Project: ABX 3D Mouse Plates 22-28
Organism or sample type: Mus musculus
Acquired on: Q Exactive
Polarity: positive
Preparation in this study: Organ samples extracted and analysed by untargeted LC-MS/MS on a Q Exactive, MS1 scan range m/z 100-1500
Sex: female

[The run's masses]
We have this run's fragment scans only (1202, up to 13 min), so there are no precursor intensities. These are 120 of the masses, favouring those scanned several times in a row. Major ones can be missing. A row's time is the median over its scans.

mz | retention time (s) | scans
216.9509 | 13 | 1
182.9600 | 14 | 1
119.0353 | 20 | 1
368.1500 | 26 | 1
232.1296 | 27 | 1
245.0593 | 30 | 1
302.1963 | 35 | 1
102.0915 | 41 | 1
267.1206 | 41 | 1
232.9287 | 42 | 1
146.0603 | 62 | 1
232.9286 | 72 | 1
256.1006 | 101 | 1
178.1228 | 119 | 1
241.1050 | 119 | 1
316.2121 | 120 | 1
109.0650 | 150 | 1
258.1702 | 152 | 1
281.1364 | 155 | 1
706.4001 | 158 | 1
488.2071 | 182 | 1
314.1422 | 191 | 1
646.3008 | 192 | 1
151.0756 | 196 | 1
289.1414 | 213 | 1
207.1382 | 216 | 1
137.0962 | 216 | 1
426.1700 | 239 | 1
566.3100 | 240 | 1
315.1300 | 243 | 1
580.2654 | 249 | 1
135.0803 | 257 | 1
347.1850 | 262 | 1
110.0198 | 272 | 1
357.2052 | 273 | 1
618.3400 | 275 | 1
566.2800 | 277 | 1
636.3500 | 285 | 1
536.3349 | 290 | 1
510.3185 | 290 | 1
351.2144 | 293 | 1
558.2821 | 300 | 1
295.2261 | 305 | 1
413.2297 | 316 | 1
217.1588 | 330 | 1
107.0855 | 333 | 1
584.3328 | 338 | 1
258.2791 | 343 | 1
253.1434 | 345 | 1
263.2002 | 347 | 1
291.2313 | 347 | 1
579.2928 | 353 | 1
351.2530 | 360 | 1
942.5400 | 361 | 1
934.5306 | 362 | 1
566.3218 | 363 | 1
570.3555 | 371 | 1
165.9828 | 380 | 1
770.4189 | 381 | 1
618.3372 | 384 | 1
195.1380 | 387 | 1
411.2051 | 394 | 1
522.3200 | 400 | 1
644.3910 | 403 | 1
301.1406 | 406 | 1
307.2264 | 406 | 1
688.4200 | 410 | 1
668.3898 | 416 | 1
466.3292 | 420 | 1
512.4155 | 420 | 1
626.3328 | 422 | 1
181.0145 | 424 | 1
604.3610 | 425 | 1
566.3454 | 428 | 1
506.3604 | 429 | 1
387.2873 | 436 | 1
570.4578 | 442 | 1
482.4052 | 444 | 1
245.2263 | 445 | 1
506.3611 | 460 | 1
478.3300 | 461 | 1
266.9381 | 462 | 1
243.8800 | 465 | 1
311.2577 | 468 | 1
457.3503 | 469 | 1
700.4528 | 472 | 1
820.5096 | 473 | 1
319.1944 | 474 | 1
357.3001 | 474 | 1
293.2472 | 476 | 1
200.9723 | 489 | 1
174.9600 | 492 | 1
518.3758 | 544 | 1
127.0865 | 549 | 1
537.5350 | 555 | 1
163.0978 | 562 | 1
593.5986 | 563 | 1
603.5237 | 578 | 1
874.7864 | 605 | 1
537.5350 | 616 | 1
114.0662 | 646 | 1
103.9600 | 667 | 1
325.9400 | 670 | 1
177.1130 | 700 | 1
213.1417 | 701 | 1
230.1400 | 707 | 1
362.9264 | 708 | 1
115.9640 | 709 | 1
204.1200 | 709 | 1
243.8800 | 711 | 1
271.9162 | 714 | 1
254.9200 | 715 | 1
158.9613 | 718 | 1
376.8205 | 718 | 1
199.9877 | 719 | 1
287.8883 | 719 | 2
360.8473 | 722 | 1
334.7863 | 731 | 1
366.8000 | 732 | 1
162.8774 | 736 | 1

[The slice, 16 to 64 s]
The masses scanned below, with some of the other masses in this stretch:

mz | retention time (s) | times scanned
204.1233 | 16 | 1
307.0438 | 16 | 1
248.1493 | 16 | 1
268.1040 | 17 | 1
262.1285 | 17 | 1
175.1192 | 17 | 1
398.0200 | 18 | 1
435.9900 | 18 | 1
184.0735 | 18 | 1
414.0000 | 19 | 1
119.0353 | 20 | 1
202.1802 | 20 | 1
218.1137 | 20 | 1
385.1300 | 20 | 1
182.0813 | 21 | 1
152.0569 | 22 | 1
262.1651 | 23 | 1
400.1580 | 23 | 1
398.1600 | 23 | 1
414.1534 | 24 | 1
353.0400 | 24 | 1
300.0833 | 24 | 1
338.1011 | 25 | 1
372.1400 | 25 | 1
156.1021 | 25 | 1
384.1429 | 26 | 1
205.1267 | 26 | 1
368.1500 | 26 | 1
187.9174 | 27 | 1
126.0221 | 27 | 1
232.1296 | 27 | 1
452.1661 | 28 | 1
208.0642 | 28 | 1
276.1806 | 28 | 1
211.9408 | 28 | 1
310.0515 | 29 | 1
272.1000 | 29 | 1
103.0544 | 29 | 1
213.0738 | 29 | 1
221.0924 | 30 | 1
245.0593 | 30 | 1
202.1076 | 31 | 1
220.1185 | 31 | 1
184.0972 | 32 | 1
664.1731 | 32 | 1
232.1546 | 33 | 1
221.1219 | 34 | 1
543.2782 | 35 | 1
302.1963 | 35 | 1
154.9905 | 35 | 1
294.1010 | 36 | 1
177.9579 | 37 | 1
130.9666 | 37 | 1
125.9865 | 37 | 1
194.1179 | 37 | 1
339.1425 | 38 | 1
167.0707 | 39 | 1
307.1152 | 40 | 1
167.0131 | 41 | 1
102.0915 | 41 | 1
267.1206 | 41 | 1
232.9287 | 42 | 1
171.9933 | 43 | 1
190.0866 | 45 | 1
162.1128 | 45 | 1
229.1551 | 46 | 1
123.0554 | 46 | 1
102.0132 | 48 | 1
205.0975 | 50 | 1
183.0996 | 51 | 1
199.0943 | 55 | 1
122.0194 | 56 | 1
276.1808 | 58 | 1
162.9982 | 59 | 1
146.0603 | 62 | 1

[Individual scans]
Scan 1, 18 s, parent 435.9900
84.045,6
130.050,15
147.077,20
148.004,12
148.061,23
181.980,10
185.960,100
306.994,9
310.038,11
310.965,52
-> Small ions: 147.077 C5H11N2O3+, 130.050 C5H8NO3+, 84.045 C4H6NO+.

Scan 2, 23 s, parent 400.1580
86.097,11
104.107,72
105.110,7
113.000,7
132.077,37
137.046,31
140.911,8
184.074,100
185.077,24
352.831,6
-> Small ions: 104.107 C5H14NO+, 86.097 C5H12N+. Commonly read as 104.107 (choline), though other structures fit.

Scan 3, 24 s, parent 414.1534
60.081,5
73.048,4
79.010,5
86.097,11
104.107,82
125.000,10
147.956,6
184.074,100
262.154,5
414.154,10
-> Ion formula probably C15H29NO10P+. Confidence 0.76. Likely class: Glycerophospholipids.
Annotated peaks: 414.154 precursor | 184.074 C5H15NO4P+ | 125.000 C2H6O4P+ | 104.107 C5H14NO+ | 86.097 C5H12N+ | 60.081 C3H10N+

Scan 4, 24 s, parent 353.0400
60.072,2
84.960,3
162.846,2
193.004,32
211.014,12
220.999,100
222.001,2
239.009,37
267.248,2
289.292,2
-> Precursor loses C5H8O4 to 220.999. Tentative formulas, best first: C9H13N4O9S+, score 0.16.

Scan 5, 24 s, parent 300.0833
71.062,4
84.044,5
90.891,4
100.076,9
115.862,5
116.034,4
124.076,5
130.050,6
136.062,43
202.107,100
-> [M+H]+ of C9H18NO8P, probably Phosphopantothenic acid, CC(C)(COP(=O)(O)O)C(O)C(=O)NCCC(=O)O. Confidence 0.71. Likely class: Carboxylic acids and derivatives.
Structure candidates for C9H18NO8P [M+H]+, most likely first: Phosphopantothenic acid, CC(C)(COP(=O)(O)O)C(O)C(=O)NCCC(=O)O (0.71) | not listed (0.29)
Annotated peaks: 202.107 C9H16NO4+ loss of H3PO4 | 130.050 C5H8NO3+ loss of C4H11O5P | 124.076 C7H10NO+ | 116.034 C4H6NO3+ loss of C5H13O5P | 100.076 C5H10NO+ | 84.044 C4H6NO+

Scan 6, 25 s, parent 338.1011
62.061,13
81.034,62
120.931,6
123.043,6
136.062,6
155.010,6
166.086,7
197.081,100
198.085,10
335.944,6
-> C12H21NO8P+; most likely C12H20NO8P as [M+H]+. No structure assigned. Confidence 0.72.
Structure candidates for C12H20NO8P [M+H]+, most likely first: NCCOP(=O)(O)OCC(O)COC(=O)CCc1ccco1 (in silico) (0.10) | NCCOP(=O)(O)OCC(CO)OC(=O)CCc1ccco1 (in silico) (0.06) | not listed (0.84)
Annotated peaks: 197.081 C10H13O4+ loss of C2H8NO4P | 166.086 C9H12NO2+ loss of C3H9O6P | 155.010 C3H8O5P+ loss of C9H13NO3 | 136.062 C4H10NO4+ | 123.043 C7H7O2+ | 81.034 C5H5O+ | 62.061 C2H8NO+

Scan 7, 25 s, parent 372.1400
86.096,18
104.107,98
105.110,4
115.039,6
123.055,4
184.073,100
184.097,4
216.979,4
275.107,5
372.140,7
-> C13H27NO9P+; most likely C13H26NO9P as [M+H]+. No structure assigned. Confidence 0.96. Likely class: Glycerophospholipids.
Annotated peaks: 372.140 precursor | 184.097 C9H14NO3+ | 184.073 C5H15NO4P+ loss of C8H12O5 | 115.039 C5H7O3+ | 104.107 C5H14NO+ | 86.096 C5H12N+

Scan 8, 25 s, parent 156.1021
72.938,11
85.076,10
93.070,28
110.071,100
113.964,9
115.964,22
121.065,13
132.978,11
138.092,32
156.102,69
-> Ion formula probably C8H14NO2+. The call may need more than this one scan.

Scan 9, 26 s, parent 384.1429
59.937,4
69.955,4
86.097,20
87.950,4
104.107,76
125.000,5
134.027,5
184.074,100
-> Tentatively the lipid LPC 6:2;O2 (C14H26NO9P, [M+H]+). Confidence 0.69.
Annotated peaks: 184.074 C5H15NO4P+ | 125.000 C2H6O4P+ | 104.107 C5H14NO+ | 86.097 C5H12N+

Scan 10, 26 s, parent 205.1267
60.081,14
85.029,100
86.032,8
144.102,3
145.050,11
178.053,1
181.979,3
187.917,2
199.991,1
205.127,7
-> Ion formula probably C9H18NO4+. What was isolated is the M+1 isotope of that ion. Confidence 0.88.

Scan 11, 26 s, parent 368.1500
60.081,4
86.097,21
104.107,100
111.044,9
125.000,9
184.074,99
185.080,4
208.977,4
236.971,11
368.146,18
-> Small ions: 111.044 C6H7O2+, 104.107 C5H14NO+, 86.097 C5H12N+. Commonly read as 104.107 (choline), though other structures fit.

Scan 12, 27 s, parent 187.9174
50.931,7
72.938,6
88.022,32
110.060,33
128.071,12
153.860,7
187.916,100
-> Likely inorganic or metal-containing ion. This scan alone may not settle the call. Confidence 0.74.

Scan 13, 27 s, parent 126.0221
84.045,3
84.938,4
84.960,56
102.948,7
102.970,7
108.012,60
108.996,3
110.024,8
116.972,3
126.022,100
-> Taurine, NCCS(=O)(=O)O; C2H7NO3S, [M+H]+. No standard was run.

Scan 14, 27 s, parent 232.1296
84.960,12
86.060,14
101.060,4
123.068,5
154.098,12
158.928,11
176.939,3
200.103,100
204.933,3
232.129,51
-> C9H18N3O4+; most likely C9H17N3O4 as [M+H]+. No structure assigned. Confidence 0.73. Likely class: Carboxylic acids and derivatives. This scan alone may not settle the call.
Annotated peaks: 232.129 precursor | 200.103 C8H14N3O3+ loss of CH4O | 154.098 C7H12N3O+ loss of C2H6O3 | 86.060 C4H8NO+ loss of C5H10N2O3

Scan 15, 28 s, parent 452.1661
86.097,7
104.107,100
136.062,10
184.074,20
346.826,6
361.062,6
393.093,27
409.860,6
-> Precursor loses C3H9N to 393.093. Small ions: 136.062 C5H6N5+, 104.107 C5H14NO+, 86.097 C5H12N+. Commonly read as 104.107 (choline), though other structures fit. Tentative formulas, best first: C20H26N3O9+, score 0.36.

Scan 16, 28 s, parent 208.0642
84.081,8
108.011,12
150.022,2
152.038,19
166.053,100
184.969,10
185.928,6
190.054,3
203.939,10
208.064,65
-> Precursor loses C2H2O to 166.053. Tentative formulas, best first: C7H14NO4S+, score 0.79. If right, neutral C7H13NO4S, [M+H]+. Under C7H14NO4S+: fragment formulas: 166.053 C5H12NO3S+, 152.038 C4H10NO3S+, 108.011 C2H6NO2S+, 84.081 C5H10N+.

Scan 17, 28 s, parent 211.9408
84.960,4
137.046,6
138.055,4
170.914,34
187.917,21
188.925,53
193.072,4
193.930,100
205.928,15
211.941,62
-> Likely inorganic or metal-containing ion. Confidence 0.80.

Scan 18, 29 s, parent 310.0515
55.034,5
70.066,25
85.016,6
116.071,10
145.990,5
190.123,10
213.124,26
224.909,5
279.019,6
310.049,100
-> Small ions: 116.071 C5H10NO2+, 70.066 C4H8N+. Commonly read as 70.066 (proline immonium), though other structures fit.

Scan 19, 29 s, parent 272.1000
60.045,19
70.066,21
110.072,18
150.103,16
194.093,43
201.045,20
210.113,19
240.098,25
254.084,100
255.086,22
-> Small ions: 70.066 C4H8N+, 60.045 C2H6NO+. Commonly read as 70.066 (proline immonium), though other structures fit.

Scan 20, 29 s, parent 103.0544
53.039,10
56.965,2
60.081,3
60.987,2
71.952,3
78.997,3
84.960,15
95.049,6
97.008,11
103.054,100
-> The ion is C8H7+. This scan alone may not settle the call.

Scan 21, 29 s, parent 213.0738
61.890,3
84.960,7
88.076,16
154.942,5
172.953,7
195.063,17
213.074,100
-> Precursor loses H2O to 195.063.

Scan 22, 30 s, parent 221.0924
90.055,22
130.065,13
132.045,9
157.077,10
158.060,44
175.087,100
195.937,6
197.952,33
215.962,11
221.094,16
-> Tentatively Oxindolylalanine, NC(CC1C(=O)Nc2ccccc21)C(=O)O (C11H12N2O3, [M+H]+). Confidence 0.54.
Structure candidates for C11H12N2O3 [M+H]+, most likely first: Oxindolylalanine, NC(CC1C(=O)Nc2ccccc21)C(=O)O (0.54) | 2-(3-amino-2-oxo-3,4-dihydro-1H-quinolin-4-yl)acetic acid, NC1C(=O)Nc2ccccc2C1CC(=O)O (0.04) | 2-amino-3-(3-hydroxyindol-3-yl)propanoic acid, NC(CC1(O)C=Nc2ccccc21)C(=O)O (0.04) | O=C(O)C1CC2(O)c3ccccc3NC2N1 (0.04) | not listed (0.34)
Annotated peaks: 221.094 precursor | 175.087 C10H11N2O+ loss of CH2O2 | 158.060 C10H8NO+ loss of CH5NO2 | 157.077 C10H9N2+ loss of CH2O2 + H2O | 132.045 C8H6NO+ loss of C3H7NO2 | 130.065 C9H8N+ loss of C2H5NO3 | 90.055 C3H8NO2+ loss of C8H5NO

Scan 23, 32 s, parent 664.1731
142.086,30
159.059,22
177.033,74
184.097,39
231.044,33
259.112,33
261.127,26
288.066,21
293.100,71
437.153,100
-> Unassigned.

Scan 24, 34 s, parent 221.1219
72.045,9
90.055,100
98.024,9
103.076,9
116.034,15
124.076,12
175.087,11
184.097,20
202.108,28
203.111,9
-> [M+H]+ of C9H17NO5, probably pantothenic acid, CC(C)(CO)C(O)C(=O)NCCC(=O)O. What was isolated is the M+1 isotope of that ion. Confidence 0.81.

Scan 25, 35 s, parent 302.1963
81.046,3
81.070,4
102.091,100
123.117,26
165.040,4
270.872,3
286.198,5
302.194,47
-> Tentatively CC1(C)CC(OC(=O)CCC(=O)O)CC(C)(C)N1CCO (C15H27NO5, [M+H]+). Confidence 0.64.
Structure candidates for C15H27NO5 [M+H]+, most likely first: CC1(C)CC(OC(=O)CCC(=O)O)CC(C)(C)N1CCO (0.64) | CC1(C)CC(O)CC(C)(C)N1CCOC(=O)CCC(=O)O (0.05) | CCON1C(C)(C)CC(OC(=O)CCC(=O)O)CC1(C)C (0.04) | CC(O)N1C(C)(C)CC(OC(=O)CCC(=O)O)CC1(C)C (0.03) | not listed (0.24)
Annotated peaks: 302.194 precursor | 123.117 C9H15+ loss of C6H13NO5 | 102.091 C5H12NO+ | 81.070 C6H9+

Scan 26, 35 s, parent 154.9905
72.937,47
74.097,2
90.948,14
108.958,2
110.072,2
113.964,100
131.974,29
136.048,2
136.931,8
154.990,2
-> Likely inorganic or metal-containing ion. Confidence 0.80.

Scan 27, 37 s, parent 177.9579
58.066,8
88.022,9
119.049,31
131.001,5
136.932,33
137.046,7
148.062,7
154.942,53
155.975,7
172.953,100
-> Likely inorganic or metal-containing ion. Confidence 0.80.

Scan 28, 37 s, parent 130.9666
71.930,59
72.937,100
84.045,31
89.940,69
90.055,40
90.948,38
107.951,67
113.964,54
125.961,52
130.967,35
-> Likely iron adduct ion: FeC2H5NO2+. Confidence 0.97.

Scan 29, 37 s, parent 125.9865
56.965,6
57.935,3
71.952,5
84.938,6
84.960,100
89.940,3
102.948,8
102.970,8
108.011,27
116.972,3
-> Likely inorganic or metal-containing ion. Confidence 0.80.

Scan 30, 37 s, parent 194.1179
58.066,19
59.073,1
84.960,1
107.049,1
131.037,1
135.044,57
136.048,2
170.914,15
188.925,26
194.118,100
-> [M]+ of C11H16NO2; a weak lead is (4-carboxyphenyl)methyl-trimethylazanium, C[N+](C)(C)Cc1ccc(C(=O)O)cc1 or something close to it. Confidence 0.52. Likely class: Benzene and substituted derivatives.
Structure candidates for C11H16NO2 [M]+, most likely first: (4-carboxyphenyl)methyl-trimethylazanium, C[N+](C)(C)Cc1ccc(C(=O)O)cc1 (0.39) | (3-carboxyphenyl)methyl-trimethylazanium, C[N+](C)(C)Cc1cccc(C(=O)O)c1 (0.03) | not listed (0.58)
Annotated peaks: 194.118 precursor | 135.044 C8H7O2+ loss of C3H9N | 58.066 C3H8N+ loss of C8H8O2

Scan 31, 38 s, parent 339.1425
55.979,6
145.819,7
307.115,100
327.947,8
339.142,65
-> Ion formula probably C15H24NaO7+. This scan alone may not settle the call. Confidence 0.68.
Annotated peaks: 339.142 precursor | 307.115 C14H20NaO6+ loss of CH4O

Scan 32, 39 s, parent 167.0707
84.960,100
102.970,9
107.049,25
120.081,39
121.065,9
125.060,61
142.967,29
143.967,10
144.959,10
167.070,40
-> Precursor loses C2H2O to 125.060, C2H4O2 to 107.049. Small ions: 125.060 C7H9O2+, 107.049 C7H7O+.

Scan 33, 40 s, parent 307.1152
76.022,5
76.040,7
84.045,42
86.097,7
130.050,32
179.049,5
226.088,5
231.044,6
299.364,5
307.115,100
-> Small ions: 130.050 C5H8NO3+, 86.097 C5H12N+, 84.045 C4H6NO+, 76.040 C2H6NO2+. Commonly read as 86.097 (leucine or isoleucine immonium), 84.045 (glutamate or glutamine fragment), though other structures fit. Tentative formulas, best first: C12H23N2O3S2+, score 0.13.

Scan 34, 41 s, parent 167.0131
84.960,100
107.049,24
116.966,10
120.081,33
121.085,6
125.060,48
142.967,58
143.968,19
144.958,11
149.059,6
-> Likely calcium adduct ion: CaC5H7N2O2+. This scan alone may not settle the call. Confidence 0.84.

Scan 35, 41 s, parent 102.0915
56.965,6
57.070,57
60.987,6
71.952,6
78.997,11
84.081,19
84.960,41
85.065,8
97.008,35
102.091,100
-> The ion is C5H12NO+.

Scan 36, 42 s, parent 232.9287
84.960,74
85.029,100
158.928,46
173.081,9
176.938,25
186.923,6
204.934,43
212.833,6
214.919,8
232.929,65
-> Likely inorganic or metal-containing ion. Confidence 0.80.

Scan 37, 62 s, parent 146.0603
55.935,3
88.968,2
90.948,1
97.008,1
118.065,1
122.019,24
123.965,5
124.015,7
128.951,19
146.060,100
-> The ion is C9H8NO+. This scan alone may not settle the call.

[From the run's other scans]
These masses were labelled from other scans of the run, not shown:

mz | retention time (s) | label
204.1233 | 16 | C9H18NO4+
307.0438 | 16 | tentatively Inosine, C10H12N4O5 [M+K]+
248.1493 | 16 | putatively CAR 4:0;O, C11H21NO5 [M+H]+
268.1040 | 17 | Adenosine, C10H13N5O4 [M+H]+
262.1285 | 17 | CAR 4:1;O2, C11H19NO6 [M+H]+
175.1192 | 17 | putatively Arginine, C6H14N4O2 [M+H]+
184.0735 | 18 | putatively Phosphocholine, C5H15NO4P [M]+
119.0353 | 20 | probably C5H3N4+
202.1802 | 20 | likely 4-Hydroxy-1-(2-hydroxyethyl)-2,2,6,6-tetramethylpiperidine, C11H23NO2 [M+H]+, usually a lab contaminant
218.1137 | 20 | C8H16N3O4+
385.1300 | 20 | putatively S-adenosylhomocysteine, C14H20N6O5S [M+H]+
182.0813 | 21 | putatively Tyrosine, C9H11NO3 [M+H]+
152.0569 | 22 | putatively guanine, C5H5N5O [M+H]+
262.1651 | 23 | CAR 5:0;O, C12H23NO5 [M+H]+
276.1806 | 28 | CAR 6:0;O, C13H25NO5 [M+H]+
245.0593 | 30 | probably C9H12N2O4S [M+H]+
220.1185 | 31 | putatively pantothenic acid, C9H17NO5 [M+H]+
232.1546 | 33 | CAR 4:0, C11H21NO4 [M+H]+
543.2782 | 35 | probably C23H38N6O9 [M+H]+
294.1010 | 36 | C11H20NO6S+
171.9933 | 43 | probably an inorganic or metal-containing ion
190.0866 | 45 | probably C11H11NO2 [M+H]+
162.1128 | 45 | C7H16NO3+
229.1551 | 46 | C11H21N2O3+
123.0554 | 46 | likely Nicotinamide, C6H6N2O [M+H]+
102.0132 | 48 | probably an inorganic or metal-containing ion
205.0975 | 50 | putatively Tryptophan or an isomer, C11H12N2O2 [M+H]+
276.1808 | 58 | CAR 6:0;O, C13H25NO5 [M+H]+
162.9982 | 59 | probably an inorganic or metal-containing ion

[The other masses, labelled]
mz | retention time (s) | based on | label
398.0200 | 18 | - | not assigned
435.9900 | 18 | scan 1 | not assigned
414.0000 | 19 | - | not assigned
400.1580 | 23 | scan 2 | not assigned
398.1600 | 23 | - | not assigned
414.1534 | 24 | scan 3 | tentatively C15H29NO10P+
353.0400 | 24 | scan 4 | not assigned
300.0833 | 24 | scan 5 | likely Phosphopantothenic acid, C9H18NO8P [M+H]+
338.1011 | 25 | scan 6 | probably C12H20NO8P [M+H]+
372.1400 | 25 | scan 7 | probably C13H26NO9P [M+H]+
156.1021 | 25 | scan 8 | tentatively C8H14NO2+
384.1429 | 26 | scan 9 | tentatively LPC 6:2;O2, C14H26NO9P [M+H]+
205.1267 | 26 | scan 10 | perhaps an isotope peak of C9H18NO4+
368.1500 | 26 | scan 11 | not assigned
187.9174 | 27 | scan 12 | probably an inorganic or metal-containing ion
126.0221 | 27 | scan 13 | likely Taurine, C2H7NO3S [M+H]+
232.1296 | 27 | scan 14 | probably C9H17N3O4 [M+H]+
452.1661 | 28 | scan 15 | not assigned
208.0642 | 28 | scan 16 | not assigned
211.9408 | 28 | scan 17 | probably an inorganic or metal-containing ion
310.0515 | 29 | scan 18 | not assigned
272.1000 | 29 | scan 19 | not assigned
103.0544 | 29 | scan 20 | probably C8H7+
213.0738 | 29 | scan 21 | not assigned
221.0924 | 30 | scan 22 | tentatively Oxindolylalanine, C11H12N2O3 [M+H]+
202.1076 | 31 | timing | probably [M+H-H2O]+ of the molecule that gives 220.1185 (putatively pantothenic acid)
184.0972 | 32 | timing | probably [M+H-2H2O]+ of the molecule that gives 220.1185 (putatively pantothenic acid)
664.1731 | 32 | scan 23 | not assigned
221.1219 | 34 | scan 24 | perhaps an isotope peak of C9H18NO5+
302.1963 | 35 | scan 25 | tentatively CC1(C)CC(OC(=O)CCC(=O)O)CC(C)(C)N1CCO, C15H27NO5 [M+H]+, usually a lab contaminant
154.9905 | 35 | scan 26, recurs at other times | probably an inorganic or metal-containing ion (perhaps background, or a peak's tail)
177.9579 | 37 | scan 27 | probably an inorganic or metal-containing ion
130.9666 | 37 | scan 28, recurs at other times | probably an iron adduct ion (perhaps background, or a peak's tail)
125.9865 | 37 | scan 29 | probably an inorganic or metal-containing ion
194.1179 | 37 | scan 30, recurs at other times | tentatively (4-carboxyphenyl)methyl-trimethylazanium or an isomer, C11H16NO2 [M]+, usually a lab contaminant (perhaps background, or a peak's tail)
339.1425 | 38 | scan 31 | tentatively C15H24NaO7+
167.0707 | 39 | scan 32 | not assigned
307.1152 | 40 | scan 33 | not assigned
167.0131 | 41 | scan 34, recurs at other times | probably a calcium adduct ion (perhaps background, or a peak's tail)
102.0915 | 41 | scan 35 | probably C5H12NO+
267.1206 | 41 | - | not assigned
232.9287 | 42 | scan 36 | probably an inorganic or metal-containing ion
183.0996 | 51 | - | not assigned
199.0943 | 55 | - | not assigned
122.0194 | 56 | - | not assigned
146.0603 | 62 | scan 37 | probably C9H8NO+

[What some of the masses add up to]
- At 31 s, 3 masses probably come from one molecule, putatively pantothenic acid (C9H17NO5): 220.1185 [M+H]+, 202.1076 [M+H-H2O]+ and 184.0972 [M+H-2H2O]+.